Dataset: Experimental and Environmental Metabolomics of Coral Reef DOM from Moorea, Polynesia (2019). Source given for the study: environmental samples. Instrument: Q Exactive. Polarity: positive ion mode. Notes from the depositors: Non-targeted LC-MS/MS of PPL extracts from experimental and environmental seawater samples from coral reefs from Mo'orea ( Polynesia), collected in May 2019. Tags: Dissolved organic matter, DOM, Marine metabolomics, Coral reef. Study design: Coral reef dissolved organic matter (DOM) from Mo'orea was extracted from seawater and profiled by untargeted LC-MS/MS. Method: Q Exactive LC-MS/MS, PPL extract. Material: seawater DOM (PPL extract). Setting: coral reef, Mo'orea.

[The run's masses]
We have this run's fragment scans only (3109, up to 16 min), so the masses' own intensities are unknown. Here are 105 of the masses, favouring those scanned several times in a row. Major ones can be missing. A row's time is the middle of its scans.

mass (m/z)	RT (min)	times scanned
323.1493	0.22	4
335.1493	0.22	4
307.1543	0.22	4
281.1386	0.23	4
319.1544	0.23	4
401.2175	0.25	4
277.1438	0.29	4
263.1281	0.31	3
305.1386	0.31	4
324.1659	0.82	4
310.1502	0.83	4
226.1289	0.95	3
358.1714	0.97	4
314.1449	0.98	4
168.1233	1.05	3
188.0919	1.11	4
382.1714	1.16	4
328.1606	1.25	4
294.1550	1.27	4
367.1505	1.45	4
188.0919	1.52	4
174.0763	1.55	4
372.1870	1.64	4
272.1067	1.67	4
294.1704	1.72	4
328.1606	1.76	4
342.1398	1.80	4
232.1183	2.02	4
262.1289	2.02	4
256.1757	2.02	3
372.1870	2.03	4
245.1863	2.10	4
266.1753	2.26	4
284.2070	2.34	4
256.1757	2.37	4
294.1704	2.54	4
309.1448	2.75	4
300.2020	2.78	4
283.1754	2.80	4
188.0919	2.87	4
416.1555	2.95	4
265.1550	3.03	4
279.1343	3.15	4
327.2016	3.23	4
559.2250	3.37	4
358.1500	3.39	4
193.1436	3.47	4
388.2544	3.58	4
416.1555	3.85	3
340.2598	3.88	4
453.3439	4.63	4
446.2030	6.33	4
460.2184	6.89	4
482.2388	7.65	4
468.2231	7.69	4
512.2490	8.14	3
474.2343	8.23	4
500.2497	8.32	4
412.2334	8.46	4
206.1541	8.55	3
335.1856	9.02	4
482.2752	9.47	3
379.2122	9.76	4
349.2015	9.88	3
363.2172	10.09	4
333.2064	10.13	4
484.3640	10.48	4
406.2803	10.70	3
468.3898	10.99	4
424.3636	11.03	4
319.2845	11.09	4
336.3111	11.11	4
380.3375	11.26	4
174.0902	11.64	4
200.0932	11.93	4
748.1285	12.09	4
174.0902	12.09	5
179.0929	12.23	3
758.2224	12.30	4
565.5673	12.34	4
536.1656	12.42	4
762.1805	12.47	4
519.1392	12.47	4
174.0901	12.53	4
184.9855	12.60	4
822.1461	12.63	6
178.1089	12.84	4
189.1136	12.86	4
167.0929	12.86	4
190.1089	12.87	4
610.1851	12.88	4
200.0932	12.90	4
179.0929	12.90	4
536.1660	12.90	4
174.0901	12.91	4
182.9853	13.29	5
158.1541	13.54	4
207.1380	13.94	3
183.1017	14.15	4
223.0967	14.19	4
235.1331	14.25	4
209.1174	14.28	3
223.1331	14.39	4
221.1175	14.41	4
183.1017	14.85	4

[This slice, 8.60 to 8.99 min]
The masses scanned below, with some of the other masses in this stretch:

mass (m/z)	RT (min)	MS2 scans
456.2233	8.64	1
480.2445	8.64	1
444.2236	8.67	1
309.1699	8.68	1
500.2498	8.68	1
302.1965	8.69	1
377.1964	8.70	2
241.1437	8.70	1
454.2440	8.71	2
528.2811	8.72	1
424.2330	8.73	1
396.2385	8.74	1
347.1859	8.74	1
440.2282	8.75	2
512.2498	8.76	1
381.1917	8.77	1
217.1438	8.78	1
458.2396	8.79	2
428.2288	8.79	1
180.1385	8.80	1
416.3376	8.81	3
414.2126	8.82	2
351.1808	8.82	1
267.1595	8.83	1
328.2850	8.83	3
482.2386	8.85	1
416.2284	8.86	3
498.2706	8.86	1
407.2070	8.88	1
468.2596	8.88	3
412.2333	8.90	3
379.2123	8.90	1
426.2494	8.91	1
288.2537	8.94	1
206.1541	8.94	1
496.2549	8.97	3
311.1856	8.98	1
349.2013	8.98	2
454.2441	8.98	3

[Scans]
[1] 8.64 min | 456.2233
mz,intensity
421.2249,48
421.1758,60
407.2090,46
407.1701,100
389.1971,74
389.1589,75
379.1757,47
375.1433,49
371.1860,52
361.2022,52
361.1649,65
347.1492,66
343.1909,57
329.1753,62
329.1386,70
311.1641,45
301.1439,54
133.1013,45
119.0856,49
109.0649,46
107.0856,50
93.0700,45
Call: Likely formula C22H30O9 ([M+NH4]+, ion C22H34NO9+).
Assigned peaks: m/z 93.0700 C7H9+ | m/z 107.0856 C8H11+ | m/z 109.0649 C7H9O+ | m/z 119.0856 C9H11+ | m/z 133.1013 C10H13+ | m/z 311.1641 C20H23O3+ | m/z 329.1386 C19H21O5+ | m/z 329.1753 C20H25O4+ | m/z 343.1909 C21H27O4+ | m/z 347.1492 C19H23O6+ | m/z 361.1649 C20H25O6+ | m/z 361.2022 C21H29O5+ loss of CH5NO4 | m/z 375.1433 C20H23O7+ | m/z 379.1757 C20H27O7+ loss of C2H7NO2 | m/z 389.1589 C21H25O7+ | m/z 407.1701 C21H27O8+

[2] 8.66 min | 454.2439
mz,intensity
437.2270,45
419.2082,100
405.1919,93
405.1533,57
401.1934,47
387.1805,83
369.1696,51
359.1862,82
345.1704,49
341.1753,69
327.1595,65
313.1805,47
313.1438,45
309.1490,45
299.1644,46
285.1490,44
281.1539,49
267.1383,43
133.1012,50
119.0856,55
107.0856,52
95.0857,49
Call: Likely formula C23H32O8 ([M+NH4]+, ion C23H36NO8+).
Assigned peaks: m/z 95.0857 C7H11+ | m/z 107.0856 C8H11+ | m/z 119.0856 C9H11+ | m/z 133.1012 C10H13+ | m/z 309.1490 C20H21O3+ | m/z 313.1805 C20H25O3+ | m/z 327.1595 C20H23O4+ | m/z 341.1753 C21H25O4+ | m/z 345.1704 C20H25O5+ | m/z 359.1862 C21H27O5+ | m/z 369.1696 C22H25O5+ | m/z 387.1805 C22H27O6+ | m/z 405.1919 C22H29O7+ | m/z 419.2082 C23H31O7+ loss of H2O + NH3

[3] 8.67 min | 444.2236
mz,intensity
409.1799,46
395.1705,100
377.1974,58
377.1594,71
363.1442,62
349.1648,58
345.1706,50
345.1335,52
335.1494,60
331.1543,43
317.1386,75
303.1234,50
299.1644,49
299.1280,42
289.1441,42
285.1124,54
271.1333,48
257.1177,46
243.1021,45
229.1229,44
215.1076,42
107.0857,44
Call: Likely formula C21H30O9 ([M+NH4]+, ion C21H34NO9+).
Assigned peaks: m/z 107.0857 C8H11+ | m/z 215.1076 C14H15O2+ | m/z 229.1229 C15H17O2+ | m/z 243.1021 C15H15O3+ | m/z 299.1280 C18H19O4+ | m/z 299.1644 C19H23O3+ | m/z 317.1386 C18H21O5+ | m/z 331.1543 C19H23O5+ | m/z 335.1494 C18H23O6+ | m/z 345.1335 C19H21O6+ | m/z 345.1706 C20H25O5+ | m/z 349.1648 C19H25O6+ | m/z 363.1442 C19H23O7+ | m/z 377.1594 C20H25O7+ | m/z 395.1705 C20H27O8+

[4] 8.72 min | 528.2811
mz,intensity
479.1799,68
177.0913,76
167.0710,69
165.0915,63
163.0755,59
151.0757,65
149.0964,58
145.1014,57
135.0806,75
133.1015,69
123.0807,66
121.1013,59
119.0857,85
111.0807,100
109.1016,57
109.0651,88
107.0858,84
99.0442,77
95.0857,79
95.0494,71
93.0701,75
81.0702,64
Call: Best ion formula, uncertain: C26H42NO10+.
Assigned peaks: m/z 81.0702 C6H9+ | m/z 93.0701 C7H9+ | m/z 95.0494 C6H7O+ | m/z 95.0857 C7H11+ | m/z 99.0442 C5H7O2+ | m/z 107.0858 C8H11+ | m/z 109.0651 C7H9O+ | m/z 109.1016 C8H13+ | m/z 111.0807 C7H11O+ | m/z 119.0857 C9H11+ | m/z 121.1013 C9H13+ | m/z 123.0807 C8H11O+ | m/z 133.1015 C10H13+ | m/z 135.0806 C9H11O+ | m/z 145.1014 C11H13+ | m/z 149.0964 C10H13O+ | m/z 151.0757 C9H11O2+ | m/z 163.0755 C10H11O2+ | m/z 165.0915 C10H13O2+ | m/z 167.0710 C9H11O3+ | m/z 177.0913 C11H13O2+

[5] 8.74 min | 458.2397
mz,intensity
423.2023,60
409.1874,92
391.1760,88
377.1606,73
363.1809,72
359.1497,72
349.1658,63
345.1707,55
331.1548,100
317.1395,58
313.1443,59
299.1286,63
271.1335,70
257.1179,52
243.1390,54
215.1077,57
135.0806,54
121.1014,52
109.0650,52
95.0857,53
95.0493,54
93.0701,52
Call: Likely formula C22H32O9 ([M+NH4]+, ion C22H36NO9+).
Assigned peaks: m/z 93.0701 C7H9+ | m/z 95.0493 C6H7O+ | m/z 95.0857 C7H11+ | m/z 109.0650 C7H9O+ | m/z 121.1014 C9H13+ | m/z 135.0806 C9H11O+ | m/z 215.1077 C14H15O2+ | m/z 243.1390 C16H19O2+ | m/z 313.1443 C19H21O4+ | m/z 331.1548 C19H23O5+ | m/z 345.1707 C20H25O5+ | m/z 349.1658 C19H25O6+ | m/z 359.1497 C20H23O6+ | m/z 363.1809 C20H27O6+ | m/z 377.1606 C20H25O7+ | m/z 391.1760 C21H27O7+ | m/z 409.1874 C21H29O8+ | m/z 423.2023 C22H31O8+ loss of H2O + NH3

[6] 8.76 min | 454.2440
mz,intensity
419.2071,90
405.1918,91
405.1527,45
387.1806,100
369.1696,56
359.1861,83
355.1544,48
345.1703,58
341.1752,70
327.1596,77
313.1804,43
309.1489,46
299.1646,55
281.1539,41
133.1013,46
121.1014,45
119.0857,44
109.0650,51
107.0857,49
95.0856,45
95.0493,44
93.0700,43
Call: Likely formula C23H32O8 ([M+NH4]+, ion C23H36NO8+).
Assigned peaks: m/z 93.0700 C7H9+ | m/z 95.0493 C6H7O+ | m/z 95.0856 C7H11+ | m/z 107.0857 C8H11+ | m/z 109.0650 C7H9O+ | m/z 119.0857 C9H11+ | m/z 121.1014 C9H13+ | m/z 133.1013 C10H13+ | m/z 309.1489 C20H21O3+ | m/z 313.1804 C20H25O3+ | m/z 327.1596 C20H23O4+ | m/z 341.1752 C21H25O4+ | m/z 345.1703 C20H25O5+ | m/z 355.1544 C21H23O5+ | m/z 359.1861 C21H27O5+ | m/z 369.1696 C22H25O5+ | m/z 387.1806 C22H27O6+ | m/z 405.1918 C22H29O7+ | m/z 419.2071 C23H31O7+ loss of H2O + NH3

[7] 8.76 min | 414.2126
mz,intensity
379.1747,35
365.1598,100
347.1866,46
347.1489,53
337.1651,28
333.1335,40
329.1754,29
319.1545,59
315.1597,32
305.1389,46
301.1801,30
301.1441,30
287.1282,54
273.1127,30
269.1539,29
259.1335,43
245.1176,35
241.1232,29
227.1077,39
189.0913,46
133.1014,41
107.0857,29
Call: Likely formula C20H28O8 ([M+NH4]+, ion C20H32NO8+).
Assigned peaks: m/z 107.0857 C8H11+ | m/z 133.1014 C10H13+ | m/z 189.0913 C12H13O2+ | m/z 227.1077 C15H15O2+ | m/z 269.1539 C18H21O2+ | m/z 287.1282 C17H19O4+ | m/z 301.1441 C18H21O4+ | m/z 301.1801 C19H25O3+ | m/z 305.1389 C17H21O5+ | m/z 315.1597 C19H23O4+ | m/z 319.1545 C18H23O5+ | m/z 333.1335 C18H21O6+ | m/z 337.1651 C18H25O6+ loss of C2H7NO2 | m/z 347.1489 C19H23O6+ | m/z 365.1598 C19H25O7+ | m/z 379.1747 C20H27O7+ loss of H2O + NH3

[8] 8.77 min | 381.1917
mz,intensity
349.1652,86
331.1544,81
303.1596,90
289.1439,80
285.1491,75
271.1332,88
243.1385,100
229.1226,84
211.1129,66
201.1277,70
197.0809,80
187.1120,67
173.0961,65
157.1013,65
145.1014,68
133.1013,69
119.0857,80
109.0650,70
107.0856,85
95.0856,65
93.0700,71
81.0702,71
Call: Likely formula C20H28O7 ([M+H]+, ion C20H29O7+).
Assigned peaks: m/z 81.0702 C6H9+ | m/z 93.0700 C7H9+ | m/z 95.0856 C7H11+ | m/z 107.0856 C8H11+ | m/z 109.0650 C7H9O+ | m/z 119.0857 C9H11+ | m/z 133.1013 C10H13+ | m/z 145.1014 C11H13+ | m/z 157.1013 C12H13+ | m/z 173.0961 C12H13O+ | m/z 187.1120 C13H15O+ | m/z 197.0809 C10H13O4+ | m/z 201.1277 C14H17O+ | m/z 229.1226 C15H17O2+ | m/z 243.1385 C16H19O2+ | m/z 271.1332 C17H19O3+ | m/z 285.1491 C18H21O3+ | m/z 289.1439 C17H21O4+ loss of C3H8O3 | m/z 303.1596 C18H23O4+ loss of C2H6O3 | m/z 331.1544 C19H23O5+ | m/z 349.1652 C19H25O6+ loss of CH4O

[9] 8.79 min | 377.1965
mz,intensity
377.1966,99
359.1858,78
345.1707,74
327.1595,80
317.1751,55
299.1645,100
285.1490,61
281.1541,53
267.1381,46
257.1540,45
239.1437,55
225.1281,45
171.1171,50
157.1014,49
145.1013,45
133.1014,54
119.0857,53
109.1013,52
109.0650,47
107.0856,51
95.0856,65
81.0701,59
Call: The ion is C21H29O6+. Class: Prenol lipids.
Assigned peaks: m/z 81.0701 C6H9+ | m/z 95.0856 C7H11+ | m/z 107.0856 C8H11+ | m/z 109.0650 C7H9O+ | m/z 109.1013 C8H13+ | m/z 119.0857 C9H11+ | m/z 133.1014 C10H13+ | m/z 145.1013 C11H13+ | m/z 157.1014 C12H13+ | m/z 171.1171 C13H15+ | m/z 225.1281 C16H17O+ | m/z 239.1437 C17H19O+ | m/z 257.1540 C17H21O2+ | m/z 267.1381 C18H19O2+ | m/z 281.1541 C19H21O2+ | m/z 285.1490 C18H21O3+ loss of C3H8O3 | m/z 299.1645 C19H23O3+ loss of C2H6O3 | m/z 317.1751 C19H25O4+ loss of C2H4O2 | m/z 327.1595 C20H23O4+ | m/z 345.1707 C20H25O5+ loss of CH4O | m/z 359.1858 C21H27O5+ loss of H2O | m/z 377.1966 precursor

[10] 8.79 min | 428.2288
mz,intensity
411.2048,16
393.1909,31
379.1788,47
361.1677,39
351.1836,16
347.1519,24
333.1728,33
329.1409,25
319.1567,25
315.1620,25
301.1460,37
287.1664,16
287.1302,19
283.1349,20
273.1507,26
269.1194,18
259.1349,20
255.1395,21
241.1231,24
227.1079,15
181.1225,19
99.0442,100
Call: The ion is C21H34NO8+. A better scan would help confirm this.

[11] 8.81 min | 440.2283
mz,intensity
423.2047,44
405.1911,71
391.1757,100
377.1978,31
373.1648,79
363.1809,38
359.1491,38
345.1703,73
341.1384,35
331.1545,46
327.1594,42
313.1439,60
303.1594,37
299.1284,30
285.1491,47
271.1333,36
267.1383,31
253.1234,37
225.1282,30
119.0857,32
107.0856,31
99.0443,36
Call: Likely formula C22H30O8 ([M+NH4]+, ion C22H34NO8+). A better scan would help confirm this.
Assigned peaks: m/z 99.0443 C5H7O2+ | m/z 107.0856 C8H11+ | m/z 119.0857 C9H11+ | m/z 225.1282 C16H17O+ | m/z 303.1594 C18H23O4+ | m/z 313.1439 C19H21O4+ | m/z 327.1594 C20H23O4+ | m/z 331.1545 C19H23O5+ | m/z 341.1384 C20H21O5+ | m/z 345.1703 C20H25O5+ | m/z 359.1491 C20H23O6+ | m/z 363.1809 C20H27O6+ loss of C2H7NO2 | m/z 373.1648 C21H25O6+ | m/z 391.1757 C21H27O7+ | m/z 405.1911 C22H29O7+ loss of H2O + NH3

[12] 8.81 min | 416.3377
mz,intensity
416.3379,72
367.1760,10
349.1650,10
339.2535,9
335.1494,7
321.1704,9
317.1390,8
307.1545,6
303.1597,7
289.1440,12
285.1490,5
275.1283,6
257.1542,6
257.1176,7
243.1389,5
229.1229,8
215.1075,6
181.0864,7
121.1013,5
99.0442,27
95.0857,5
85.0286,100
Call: The ion is C23H46NO5+.
Assigned peaks: m/z 85.0286 C4H5O2+ | m/z 95.0857 C7H11+ | m/z 99.0442 C5H7O2+ | m/z 121.1013 C9H13+ | m/z 181.0864 C10H13O3+ | m/z 339.2535 C20H35O4+ | m/z 416.3379 precursor

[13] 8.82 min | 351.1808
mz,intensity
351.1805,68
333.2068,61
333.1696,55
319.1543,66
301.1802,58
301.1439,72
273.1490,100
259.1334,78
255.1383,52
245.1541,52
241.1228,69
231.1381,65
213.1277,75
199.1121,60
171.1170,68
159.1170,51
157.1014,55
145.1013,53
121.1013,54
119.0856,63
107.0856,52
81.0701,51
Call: The ion is C19H27O6+.
Assigned peaks: m/z 81.0701 C6H9+ | m/z 107.0856 C8H11+ | m/z 119.0856 C9H11+ | m/z 121.1013 C9H13+ | m/z 145.1013 C11H13+ | m/z 157.1014 C12H13+ | m/z 159.1170 C12H15+ | m/z 171.1170 C13H15+ | m/z 199.1121 C14H15O+ | m/z 213.1277 C15H17O+ | m/z 231.1381 C15H19O2+ | m/z 241.1228 C16H17O2+ | m/z 245.1541 C16H21O2+ | m/z 255.1383 C17H19O2+ | m/z 259.1334 C16H19O3+ loss of C3H8O3 | m/z 273.1490 C17H21O3+ loss of C2H6O3 | m/z 301.1439 C18H21O4+ | m/z 319.1543 C18H23O5+ loss of CH4O | m/z 333.1696 C19H25O5+ loss of H2O | m/z 351.1805 precursor

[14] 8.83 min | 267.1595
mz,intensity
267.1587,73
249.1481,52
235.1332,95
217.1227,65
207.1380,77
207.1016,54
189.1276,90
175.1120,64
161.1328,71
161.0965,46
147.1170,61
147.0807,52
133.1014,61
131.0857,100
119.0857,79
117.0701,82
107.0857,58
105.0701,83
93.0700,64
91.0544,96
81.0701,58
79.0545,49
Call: The ion is C15H23O4+.
Assigned peaks: m/z 79.0545 C6H7+ | m/z 81.0701 C6H9+ | m/z 91.0544 C7H7+ | m/z 93.0700 C7H9+ | m/z 105.0701 C8H9+ | m/z 107.0857 C8H11+ | m/z 117.0701 C9H9+ | m/z 119.0857 C9H11+ | m/z 131.0857 C10H11+ | m/z 133.1014 C10H13+ | m/z 147.0807 C10H11O+ | m/z 147.1170 C11H15+ | m/z 161.0965 C11H13O+ | m/z 161.1328 C12H17+ | m/z 175.1120 C12H15O+ loss of C3H8O3 | m/z 189.1276 C13H17O+ loss of C2H6O3 | m/z 207.1016 C12H15O3+ loss of C3H8O | m/z 207.1380 C13H19O2+ loss of C2H4O2 | m/z 217.1227 C14H17O2+ | m/z 235.1332 C14H19O3+ loss of CH4O | m/z 249.1481 C15H21O3+ loss of H2O | m/z 267.1587 precursor

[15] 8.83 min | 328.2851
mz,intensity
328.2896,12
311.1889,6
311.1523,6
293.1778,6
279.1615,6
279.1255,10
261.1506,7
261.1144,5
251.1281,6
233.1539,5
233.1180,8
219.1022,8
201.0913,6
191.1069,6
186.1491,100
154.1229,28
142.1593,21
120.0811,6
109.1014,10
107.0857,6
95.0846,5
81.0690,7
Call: The ion is C19H38NO3+. A better scan would help confirm this.
Assigned peaks: m/z 81.0690 C6H9+ | m/z 107.0857 C8H11+ | m/z 109.1014 C8H13+ | m/z 120.0811 C8H10N+ | m/z 142.1593 C9H20N+ | m/z 154.1229 C9H16NO+ | m/z 186.1491 C10H20NO2+

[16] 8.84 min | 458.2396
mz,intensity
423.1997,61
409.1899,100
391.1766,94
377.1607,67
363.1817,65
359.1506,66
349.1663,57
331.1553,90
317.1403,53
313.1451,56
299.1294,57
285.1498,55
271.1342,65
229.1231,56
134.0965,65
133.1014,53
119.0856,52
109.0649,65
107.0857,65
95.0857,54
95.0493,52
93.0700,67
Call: The ion is C22H36NO9+.
Assigned peaks: m/z 93.0700 C7H9+ | m/z 95.0493 C6H7O+ | m/z 95.0857 C7H11+ | m/z 107.0857 C8H11+ | m/z 109.0649 C7H9O+ | m/z 119.0856 C9H11+ | m/z 133.1014 C10H13+ | m/z 229.1231 C15H17O2+ | m/z 331.1553 C19H23O5+ | m/z 363.1817 C20H27O6+ | m/z 377.1607 C20H25O7+ | m/z 391.1766 C21H27O7+

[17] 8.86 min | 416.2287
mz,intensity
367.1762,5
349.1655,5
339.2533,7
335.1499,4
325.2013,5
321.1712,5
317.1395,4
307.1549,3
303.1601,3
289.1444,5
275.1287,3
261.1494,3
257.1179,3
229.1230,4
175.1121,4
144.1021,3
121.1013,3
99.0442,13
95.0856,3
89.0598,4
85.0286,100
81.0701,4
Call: Likely formula C20H30O8 ([M+NH4]+, ion C20H34NO8+).
Assigned peaks: m/z 85.0286 C4H5O2+ | m/z 99.0442 C5H7O2+ | m/z 289.1444 C17H21O4+ | m/z 317.1395 C18H21O5+ | m/z 325.2013 C18H29O5+ loss of C2H5NO3 | m/z 349.1655 C19H25O6+ | m/z 367.1762 C19H27O7+

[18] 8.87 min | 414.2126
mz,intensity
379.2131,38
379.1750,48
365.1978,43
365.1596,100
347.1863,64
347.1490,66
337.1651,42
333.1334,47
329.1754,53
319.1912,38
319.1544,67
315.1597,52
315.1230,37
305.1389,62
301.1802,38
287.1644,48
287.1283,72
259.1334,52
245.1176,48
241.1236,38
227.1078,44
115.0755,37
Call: Likely formula C20H28O8 ([M+NH4]+, ion C20H32NO8+).
Assigned peaks: m/z 115.0755 C6H11O2+ | m/z 227.1078 C15H15O2+ | m/z 287.1283 C17H19O4+ | m/z 287.1644 C18H23O3+ | m/z 301.1802 C19H25O3+ | m/z 305.1389 C17H21O5+ | m/z 315.1230 C18H19O5+ | m/z 315.1597 C19H23O4+ | m/z 319.1544 C18H23O5+ | m/z 319.1912 C19H27O4+ loss of CH5NO4 | m/z 333.1334 C18H21O6+ | m/z 337.1651 C18H25O6+ loss of C2H7NO2 | m/z 347.1490 C19H23O6+ | m/z 365.1596 C19H25O7+ | m/z 379.1750 C20H27O7+ loss of H2O + NH3

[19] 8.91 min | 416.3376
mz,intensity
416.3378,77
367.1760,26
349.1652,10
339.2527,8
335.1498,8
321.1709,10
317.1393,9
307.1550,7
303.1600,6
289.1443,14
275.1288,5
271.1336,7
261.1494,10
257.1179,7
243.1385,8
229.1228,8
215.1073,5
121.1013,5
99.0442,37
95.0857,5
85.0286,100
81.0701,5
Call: The ion is C23H46NO5+.
Assigned peaks: m/z 81.0701 C6H9+ | m/z 85.0286 C4H5O2+ | m/z 95.0857 C7H11+ | m/z 99.0442 C5H7O2+ | m/z 121.1013 C9H13+ | m/z 339.2527 C20H35O4+ | m/z 416.3378 precursor

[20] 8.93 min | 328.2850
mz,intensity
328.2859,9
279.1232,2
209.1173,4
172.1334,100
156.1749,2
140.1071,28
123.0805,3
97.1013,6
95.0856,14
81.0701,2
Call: The ion is C19H38NO3+.
Assigned peaks: m/z 95.0856 C7H11+ | m/z 97.1013 C7H13+ | m/z 140.1071 C8H14NO+ | m/z 172.1334 C9H18NO2+ | m/z 328.2859 precursor

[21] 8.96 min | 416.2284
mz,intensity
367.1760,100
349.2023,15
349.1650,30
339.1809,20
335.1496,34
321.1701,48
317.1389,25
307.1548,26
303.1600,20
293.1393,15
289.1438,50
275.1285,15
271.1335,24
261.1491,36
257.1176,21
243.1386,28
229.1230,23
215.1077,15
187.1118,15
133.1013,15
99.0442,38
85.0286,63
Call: Likely formula C20H30O8 ([M+NH4]+, ion C20H34NO8+).
Assigned peaks: m/z 85.0286 C4H5O2+ | m/z 99.0442 C5H7O2+ | m/z 133.1013 C10H13+ | m/z 187.1118 C13H15O+ | m/z 215.1077 C14H15O2+ | m/z 271.1335 C17H19O3+ | m/z 289.1438 C17H21O4+ | m/z 303.1600 C18H23O4+ | m/z 307.1548 C17H23O5+ | m/z 317.1389 C18H21O5+ | m/z 321.1701 C18H25O5+ | m/z 335.1496 C18H23O6+ | m/z 339.1809 C18H27O6+ loss of C2H7NO2 | m/z 349.1650 C19H25O6+ | m/z 367.1760 C19H27O7+

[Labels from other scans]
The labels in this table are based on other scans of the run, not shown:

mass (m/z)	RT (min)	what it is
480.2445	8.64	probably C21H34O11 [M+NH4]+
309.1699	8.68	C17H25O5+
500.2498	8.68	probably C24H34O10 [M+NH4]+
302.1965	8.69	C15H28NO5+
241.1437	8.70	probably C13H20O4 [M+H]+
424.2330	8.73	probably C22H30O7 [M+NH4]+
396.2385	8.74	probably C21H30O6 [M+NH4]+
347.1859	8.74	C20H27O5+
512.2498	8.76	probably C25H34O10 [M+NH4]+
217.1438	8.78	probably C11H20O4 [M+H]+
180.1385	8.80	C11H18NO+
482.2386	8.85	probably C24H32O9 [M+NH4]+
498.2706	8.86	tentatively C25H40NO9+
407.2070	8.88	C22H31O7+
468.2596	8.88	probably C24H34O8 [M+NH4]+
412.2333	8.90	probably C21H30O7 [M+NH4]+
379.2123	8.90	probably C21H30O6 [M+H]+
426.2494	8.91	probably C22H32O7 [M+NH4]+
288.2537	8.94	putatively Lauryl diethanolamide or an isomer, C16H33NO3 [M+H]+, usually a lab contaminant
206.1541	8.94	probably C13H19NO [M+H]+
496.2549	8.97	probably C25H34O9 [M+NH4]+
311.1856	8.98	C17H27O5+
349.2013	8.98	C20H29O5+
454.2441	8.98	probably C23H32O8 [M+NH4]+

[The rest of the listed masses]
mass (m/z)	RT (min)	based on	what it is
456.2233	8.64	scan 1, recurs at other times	probably C22H30O9 [M+NH4]+ (perhaps background, or a peak's tail)
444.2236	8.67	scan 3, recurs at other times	probably C21H30O9 [M+NH4]+ (perhaps background, or a peak's tail)
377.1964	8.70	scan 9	C21H29O6+
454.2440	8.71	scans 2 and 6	probably C23H32O8 [M+NH4]+
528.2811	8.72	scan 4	tentatively C26H42NO10+
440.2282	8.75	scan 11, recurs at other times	probably C22H30O8 [M+NH4]+ (perhaps background, or a peak's tail)
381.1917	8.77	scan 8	probably C20H28O7 [M+H]+
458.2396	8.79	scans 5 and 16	probably C22H32O9 [M+NH4]+
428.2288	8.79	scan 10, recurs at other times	probably C21H34NO8+ (perhaps background, or a peak's tail)
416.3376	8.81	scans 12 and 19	C23H46NO5+
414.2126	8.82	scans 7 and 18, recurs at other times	probably C20H28O8 [M+NH4]+ (perhaps background, or a peak's tail)
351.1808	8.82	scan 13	C19H27O6+
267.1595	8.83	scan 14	C15H23O4+
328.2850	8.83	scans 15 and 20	probably C19H38NO3+
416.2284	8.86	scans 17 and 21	probably C20H30O8 [M+NH4]+